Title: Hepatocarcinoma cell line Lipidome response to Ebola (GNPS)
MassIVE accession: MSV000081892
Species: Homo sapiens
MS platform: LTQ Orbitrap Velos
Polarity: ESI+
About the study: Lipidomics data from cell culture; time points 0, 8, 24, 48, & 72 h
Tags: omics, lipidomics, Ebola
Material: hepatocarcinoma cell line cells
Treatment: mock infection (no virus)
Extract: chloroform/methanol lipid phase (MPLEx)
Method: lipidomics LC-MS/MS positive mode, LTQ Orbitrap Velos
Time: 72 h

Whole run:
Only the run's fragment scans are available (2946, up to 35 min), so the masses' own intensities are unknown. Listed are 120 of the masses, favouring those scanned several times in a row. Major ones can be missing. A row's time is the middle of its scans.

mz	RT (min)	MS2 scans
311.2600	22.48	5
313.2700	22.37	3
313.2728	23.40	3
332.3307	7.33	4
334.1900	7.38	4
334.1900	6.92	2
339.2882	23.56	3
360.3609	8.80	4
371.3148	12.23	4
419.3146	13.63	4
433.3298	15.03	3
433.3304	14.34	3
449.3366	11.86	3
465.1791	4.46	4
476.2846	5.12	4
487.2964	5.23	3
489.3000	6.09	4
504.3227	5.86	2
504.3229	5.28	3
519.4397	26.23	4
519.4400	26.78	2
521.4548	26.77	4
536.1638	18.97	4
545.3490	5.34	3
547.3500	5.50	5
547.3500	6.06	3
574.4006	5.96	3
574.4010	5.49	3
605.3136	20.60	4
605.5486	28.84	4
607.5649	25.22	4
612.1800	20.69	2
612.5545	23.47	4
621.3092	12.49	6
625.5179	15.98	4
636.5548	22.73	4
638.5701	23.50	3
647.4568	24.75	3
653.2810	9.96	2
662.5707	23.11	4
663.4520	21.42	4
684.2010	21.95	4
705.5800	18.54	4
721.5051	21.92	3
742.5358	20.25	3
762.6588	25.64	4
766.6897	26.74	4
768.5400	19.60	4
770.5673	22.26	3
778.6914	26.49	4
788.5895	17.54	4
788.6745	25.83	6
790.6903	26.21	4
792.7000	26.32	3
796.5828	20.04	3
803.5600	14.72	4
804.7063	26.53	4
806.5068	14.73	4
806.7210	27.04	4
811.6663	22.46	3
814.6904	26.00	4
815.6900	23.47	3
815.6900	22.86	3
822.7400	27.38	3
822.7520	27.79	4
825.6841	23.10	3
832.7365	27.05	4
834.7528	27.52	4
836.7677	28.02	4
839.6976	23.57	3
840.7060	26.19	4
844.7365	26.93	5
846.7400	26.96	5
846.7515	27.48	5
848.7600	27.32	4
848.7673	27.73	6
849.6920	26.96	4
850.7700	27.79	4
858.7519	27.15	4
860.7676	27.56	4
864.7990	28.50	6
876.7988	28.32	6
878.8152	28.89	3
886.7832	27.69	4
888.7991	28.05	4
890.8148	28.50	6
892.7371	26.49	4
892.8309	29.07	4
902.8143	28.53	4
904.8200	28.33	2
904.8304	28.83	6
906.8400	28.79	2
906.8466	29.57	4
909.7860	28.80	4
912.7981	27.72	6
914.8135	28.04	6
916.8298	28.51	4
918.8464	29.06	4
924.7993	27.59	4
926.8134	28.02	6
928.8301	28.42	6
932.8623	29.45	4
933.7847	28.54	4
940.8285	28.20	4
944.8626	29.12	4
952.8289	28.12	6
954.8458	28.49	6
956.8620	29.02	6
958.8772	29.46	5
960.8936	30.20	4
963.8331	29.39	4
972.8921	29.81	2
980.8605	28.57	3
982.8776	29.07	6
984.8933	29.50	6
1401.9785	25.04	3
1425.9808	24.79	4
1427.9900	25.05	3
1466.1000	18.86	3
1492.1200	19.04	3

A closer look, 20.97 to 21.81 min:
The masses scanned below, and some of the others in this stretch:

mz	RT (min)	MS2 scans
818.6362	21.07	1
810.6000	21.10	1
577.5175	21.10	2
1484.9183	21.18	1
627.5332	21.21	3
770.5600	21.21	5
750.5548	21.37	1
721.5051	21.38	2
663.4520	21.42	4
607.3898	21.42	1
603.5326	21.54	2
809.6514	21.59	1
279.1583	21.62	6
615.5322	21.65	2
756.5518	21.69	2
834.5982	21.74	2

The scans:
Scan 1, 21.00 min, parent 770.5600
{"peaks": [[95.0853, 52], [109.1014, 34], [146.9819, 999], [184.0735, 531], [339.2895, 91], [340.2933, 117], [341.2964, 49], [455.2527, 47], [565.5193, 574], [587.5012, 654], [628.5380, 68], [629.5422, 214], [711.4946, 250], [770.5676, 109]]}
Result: Precursor loses C2H8NO4P to 629.5422. Fragments with one fitting formula: 95.0853 C7H11+.

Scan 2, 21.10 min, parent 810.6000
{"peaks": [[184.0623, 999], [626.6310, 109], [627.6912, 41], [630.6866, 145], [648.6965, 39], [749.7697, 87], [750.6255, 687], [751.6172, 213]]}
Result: Ion formula C46H85NO8P+; adduct and structure open. This scan alone may not settle the call.

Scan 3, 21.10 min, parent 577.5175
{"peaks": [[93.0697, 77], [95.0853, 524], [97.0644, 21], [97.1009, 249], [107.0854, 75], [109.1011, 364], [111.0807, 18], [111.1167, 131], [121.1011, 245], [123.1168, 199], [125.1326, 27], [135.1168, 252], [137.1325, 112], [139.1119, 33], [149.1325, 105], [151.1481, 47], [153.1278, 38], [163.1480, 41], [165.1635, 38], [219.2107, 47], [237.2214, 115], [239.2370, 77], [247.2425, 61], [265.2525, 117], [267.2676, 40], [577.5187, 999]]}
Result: Ion formula C37H69O4+; adduct and structure open. Likely class: Glycerolipids.
Annotated peaks:
  93.0697 C7H9+
  95.0853 C7H11+
  97.1009 C7H13+
  107.0854 C8H11+
  109.1011 C8H13+
  111.1167 C8H15+
  121.1011 C9H13+
  123.1168 C9H15+
  125.1326 C9H17+
  135.1168 C10H15+
  137.1325 C10H17+
  139.1119 C9H15O+
  149.1325 C11H17+
  151.1481 C11H19+
  153.1278 C10H17O+
  163.1480 C12H19+
  165.1635 C12H21+
  219.2107 C16H27+
  237.2214 C16H29O+
  239.2370 C16H31O+
  247.2425 C18H31+
  265.2525 C18H33O+
  267.2676 C18H35O+
  577.5187 C37H69O4+ precursor

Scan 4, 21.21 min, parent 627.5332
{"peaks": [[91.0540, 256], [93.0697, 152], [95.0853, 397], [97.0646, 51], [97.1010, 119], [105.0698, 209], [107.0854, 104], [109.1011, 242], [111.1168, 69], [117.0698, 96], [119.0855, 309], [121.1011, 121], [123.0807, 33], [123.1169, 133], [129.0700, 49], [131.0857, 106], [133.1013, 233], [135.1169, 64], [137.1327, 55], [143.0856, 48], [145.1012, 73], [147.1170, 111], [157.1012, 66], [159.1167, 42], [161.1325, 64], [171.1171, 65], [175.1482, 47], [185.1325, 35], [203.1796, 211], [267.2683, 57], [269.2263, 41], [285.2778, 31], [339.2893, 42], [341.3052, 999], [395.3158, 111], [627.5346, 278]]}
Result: C41H71O4+; most likely C41H72O5 as [M+H-H2O]+. No structure assigned. Likely class: Glycerolipids.
Annotated peaks:
  91.0540 C7H7+
  93.0697 C7H9+
  95.0853 C7H11+
  97.0646 C6H9O+
  97.1010 C7H13+
  105.0698 C8H9+
  107.0854 C8H11+
  109.1011 C8H13+
  111.1168 C8H15+
  117.0698 C9H9+
  119.0855 C9H11+
  121.1011 C9H13+
  123.1169 C9H15+
  129.0700 C10H9+
  131.0857 C10H11+
  133.1013 C10H13+
  135.1169 C10H15+
  137.1327 C10H17+
  143.0856 C11H11+
  145.1012 C11H13+
  147.1170 C11H15+
  157.1012 C12H13+
  159.1167 C12H15+
  161.1325 C12H17+
  171.1171 C13H15+
  175.1482 C13H19+
  203.1796 C15H23+
  267.2683 C18H35O+
  269.2263 C20H29+
  339.2893 C21H39O3+
  341.3052 C21H41O3+
  395.3158 C24H43O4+
  627.5346 C41H71O4+ precursor

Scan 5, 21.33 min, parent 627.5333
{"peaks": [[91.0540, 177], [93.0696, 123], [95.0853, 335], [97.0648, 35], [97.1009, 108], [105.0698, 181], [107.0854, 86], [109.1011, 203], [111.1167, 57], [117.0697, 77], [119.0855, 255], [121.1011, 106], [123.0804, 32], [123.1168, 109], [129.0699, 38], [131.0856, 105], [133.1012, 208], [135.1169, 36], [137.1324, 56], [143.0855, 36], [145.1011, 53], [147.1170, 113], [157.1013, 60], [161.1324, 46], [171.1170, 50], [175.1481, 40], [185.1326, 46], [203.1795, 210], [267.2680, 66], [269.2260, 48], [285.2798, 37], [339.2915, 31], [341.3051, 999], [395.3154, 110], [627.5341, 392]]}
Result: Ion formula C41H71O4+; adduct and structure open. Likely class: Glycerolipids.
Annotated peaks:
  91.0540 C7H7+
  93.0696 C7H9+
  95.0853 C7H11+
  97.1009 C7H13+
  105.0698 C8H9+
  107.0854 C8H11+
  109.1011 C8H13+
  111.1167 C8H15+
  117.0697 C9H9+
  119.0855 C9H11+
  121.1011 C9H13+
  123.1168 C9H15+
  131.0856 C10H11+
  133.1012 C10H13+
  137.1324 C10H17+
  145.1011 C11H13+
  147.1170 C11H15+
  157.1013 C12H13+
  161.1324 C12H17+
  171.1170 C13H15+
  175.1481 C13H19+
  185.1326 C14H17+
  203.1795 C15H23+
  267.2680 C18H35O+
  269.2260 C20H29+
  341.3051 C21H41O3+
  395.3154 C24H43O4+
  627.5341 C41H71O4+ precursor

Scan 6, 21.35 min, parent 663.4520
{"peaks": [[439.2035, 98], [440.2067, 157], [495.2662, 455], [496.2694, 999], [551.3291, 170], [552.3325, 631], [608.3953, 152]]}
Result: [M+H]+ of C42H63O4P, probably Tris(2,4-di-tert-butylphenyl)phosphate, CC(C)(C)c1ccc(OP(=O)(Oc2ccc(C(C)(C)C)cc2C(C)(C)C)Oc2ccc(C(C)(C)C)cc2C(C)(C)C)c(C(C)(C)C)c1.

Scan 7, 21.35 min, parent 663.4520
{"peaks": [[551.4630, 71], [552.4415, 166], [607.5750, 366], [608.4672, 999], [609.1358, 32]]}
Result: Ion formula C42H64O4P+; adduct and structure open. This scan alone may not settle the call. Some main peaks are unassigned, so the spectrum may be mixed.

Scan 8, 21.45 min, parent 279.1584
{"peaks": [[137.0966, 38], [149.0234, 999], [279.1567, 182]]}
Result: C16H23O4+; most likely C16H22O4 as [M+H]+. No structure assigned.
Annotated peaks:
  149.0234 C8H5O3+
  279.1567 C16H23O4+ precursor

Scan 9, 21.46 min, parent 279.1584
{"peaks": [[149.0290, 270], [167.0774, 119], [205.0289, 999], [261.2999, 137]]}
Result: Best ion formula, uncertain: C16H23O4+. This scan alone may not settle the call. Some main peaks are unassigned, so the spectrum may be mixed.

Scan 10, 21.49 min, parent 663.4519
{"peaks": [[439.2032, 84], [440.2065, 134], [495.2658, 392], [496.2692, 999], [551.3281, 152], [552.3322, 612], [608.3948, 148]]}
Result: [M+H]+ of C42H63O4P, probably Tris(2,4-di-tert-butylphenyl)phosphate, CC(C)(C)c1ccc(OP(=O)(Oc2ccc(C(C)(C)C)cc2C(C)(C)C)Oc2ccc(C(C)(C)C)cc2C(C)(C)C)c(C(C)(C)C)c1.

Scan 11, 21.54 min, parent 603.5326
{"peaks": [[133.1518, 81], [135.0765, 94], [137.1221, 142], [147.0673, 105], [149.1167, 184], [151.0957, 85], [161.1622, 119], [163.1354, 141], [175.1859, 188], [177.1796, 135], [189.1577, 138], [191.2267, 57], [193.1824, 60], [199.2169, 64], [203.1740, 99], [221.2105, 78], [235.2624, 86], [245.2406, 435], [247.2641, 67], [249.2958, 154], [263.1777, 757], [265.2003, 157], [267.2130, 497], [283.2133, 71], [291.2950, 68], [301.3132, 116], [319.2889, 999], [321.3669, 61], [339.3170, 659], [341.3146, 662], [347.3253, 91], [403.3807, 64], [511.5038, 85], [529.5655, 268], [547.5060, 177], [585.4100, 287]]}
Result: Ion formula C39H71O4+; adduct and structure open. This scan alone may not settle the call.

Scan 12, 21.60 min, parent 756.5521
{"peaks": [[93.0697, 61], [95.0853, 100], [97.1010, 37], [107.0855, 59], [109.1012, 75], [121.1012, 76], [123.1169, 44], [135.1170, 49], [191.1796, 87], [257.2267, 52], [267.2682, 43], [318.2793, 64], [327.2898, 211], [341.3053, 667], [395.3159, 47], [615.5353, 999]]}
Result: Fragments are those of a phosphatidylethanolamine. Mass fits PE 37:3, C42H78NO8P, as [M+H]+.
Annotated peaks:
  93.0697 C7H9+
  95.0853 C7H11+
  107.0855 C8H11+
  109.1012 C8H13+
  121.1012 C9H13+
  123.1169 C9H15+
  135.1170 C10H15+
  191.1796 C14H23+
  257.2267 C19H29+
  267.2682 C18H35O+
  318.2793 C21H36NO+
  327.2898 C20H39O3+
  341.3053 C21H41O3+
  395.3159 C24H43O4+
  615.5353 C40H71O4+

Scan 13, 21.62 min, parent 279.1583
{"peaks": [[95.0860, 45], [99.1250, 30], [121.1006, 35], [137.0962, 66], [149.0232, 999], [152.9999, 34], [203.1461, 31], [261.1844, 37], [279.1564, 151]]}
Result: Tentatively Dibutyl phthalate, CCCCOC(=O)c1ccccc1C(=O)OCCCC or a related isomer (C16H22O4, [M+H]+). Likely class: Benzene and substituted derivatives.
Annotated peaks:
  95.0860 C7H11+
  137.0962 C9H13O+
  149.0232 C8H5O3+
  279.1564 C16H23O4+ precursor

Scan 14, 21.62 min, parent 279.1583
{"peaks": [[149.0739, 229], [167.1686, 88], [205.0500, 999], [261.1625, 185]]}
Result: Ion formula C16H23O4+; adduct and structure open. This scan alone may not settle the call. Some main peaks are unassigned, so the spectrum may be mixed.

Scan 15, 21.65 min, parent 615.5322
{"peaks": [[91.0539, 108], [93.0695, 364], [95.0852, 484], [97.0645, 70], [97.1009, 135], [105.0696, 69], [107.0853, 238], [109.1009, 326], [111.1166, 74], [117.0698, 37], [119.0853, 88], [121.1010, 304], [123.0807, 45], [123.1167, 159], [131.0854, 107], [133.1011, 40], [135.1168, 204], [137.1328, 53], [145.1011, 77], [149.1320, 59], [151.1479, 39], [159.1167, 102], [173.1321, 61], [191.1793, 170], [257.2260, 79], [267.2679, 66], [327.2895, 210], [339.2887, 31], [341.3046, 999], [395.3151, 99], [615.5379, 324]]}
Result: Best ion formula, uncertain: C40H71O4+. Likely class: Glycerolipids.
Annotated peaks:
  91.0539 C7H7+
  93.0695 C7H9+
  95.0852 C7H11+
  97.0645 C6H9O+
  97.1009 C7H13+
  105.0696 C8H9+
  107.0853 C8H11+
  109.1009 C8H13+
  111.1166 C8H15+
  119.0853 C9H11+
  121.1010 C9H13+
  123.0807 C8H11O+
  123.1167 C9H15+
  131.0854 C10H11+
  135.1168 C10H15+
  137.1328 C10H17+
  145.1011 C11H13+
  149.1320 C11H17+
  159.1167 C12H15+
  173.1321 C13H17+
  191.1793 C14H23+
  257.2260 C19H29+
  267.2679 C18H35O+
  327.2895 C20H39O3+
  341.3046 C21H41O3+
  395.3151 C24H43O4+
  615.5379 C40H71O4+ precursor

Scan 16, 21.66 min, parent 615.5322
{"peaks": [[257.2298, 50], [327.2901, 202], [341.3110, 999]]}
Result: Best ion formula, uncertain: C40H71O4+. This scan alone may not settle the call. Some main peaks are unassigned, so the spectrum may be mixed.

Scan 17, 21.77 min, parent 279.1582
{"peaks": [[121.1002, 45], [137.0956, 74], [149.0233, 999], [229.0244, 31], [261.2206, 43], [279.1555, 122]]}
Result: Tentatively Dibutyl phthalate, CCCCOC(=O)c1ccccc1C(=O)OCCCC or a related isomer (C16H22O4, [M+H]+). Likely class: Benzene and substituted derivatives.
Annotated peaks:
  121.1002 C9H13+
  137.0956 C9H13O+
  149.0233 C8H5O3+

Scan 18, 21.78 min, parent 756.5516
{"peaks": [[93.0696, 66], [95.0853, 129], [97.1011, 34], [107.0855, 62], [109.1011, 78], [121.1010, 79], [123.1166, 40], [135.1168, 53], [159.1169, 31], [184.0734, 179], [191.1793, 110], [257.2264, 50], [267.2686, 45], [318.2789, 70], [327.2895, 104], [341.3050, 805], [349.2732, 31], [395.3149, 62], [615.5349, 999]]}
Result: Ion formula C42H79NO8P+; adduct and structure open. Likely class: Glycerophospholipids.
Annotated peaks:
  93.0696 C7H9+
  95.0853 C7H11+
  107.0855 C8H11+
  109.1011 C8H13+
  121.1010 C9H13+
  135.1168 C10H15+
  184.0734 C5H15NO4P+
  191.1793 C14H23+
  257.2264 C19H29+
  267.2686 C18H35O+
  318.2789 C21H36NO+
  327.2895 C20H39O3+
  341.3050 C21H41O3+
  395.3149 C24H43O4+
  615.5349 C40H71O4+

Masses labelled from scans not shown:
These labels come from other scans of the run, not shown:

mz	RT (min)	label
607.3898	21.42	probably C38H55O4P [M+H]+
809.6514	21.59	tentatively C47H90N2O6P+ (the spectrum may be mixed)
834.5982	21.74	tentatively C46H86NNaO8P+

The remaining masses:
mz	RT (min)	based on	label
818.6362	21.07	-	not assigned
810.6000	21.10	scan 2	probably C46H85NO8P+
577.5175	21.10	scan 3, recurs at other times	C37H69O4+ (perhaps background, or a peak's tail)
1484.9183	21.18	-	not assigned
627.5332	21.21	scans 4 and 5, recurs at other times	probably C41H72O5 [M+H-H2O]+ (perhaps background, or a peak's tail)
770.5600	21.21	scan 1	not assigned
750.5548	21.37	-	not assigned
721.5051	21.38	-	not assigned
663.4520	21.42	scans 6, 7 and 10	likely Tris(2,4-di-tert-butylphenyl)phosphate, C42H63O4P [M+H]+, usually a lab contaminant
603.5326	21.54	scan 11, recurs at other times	probably C39H71O4+ (perhaps background, or a peak's tail)
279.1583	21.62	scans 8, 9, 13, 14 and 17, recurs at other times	tentatively Dibutyl phthalate or an isomer, C16H22O4 [M+H]+, usually a lab contaminant (perhaps background, or a peak's tail)
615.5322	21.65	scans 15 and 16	tentatively C40H71O4+
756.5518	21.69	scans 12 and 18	PE 37:3, C42H78NO8P [M+H]+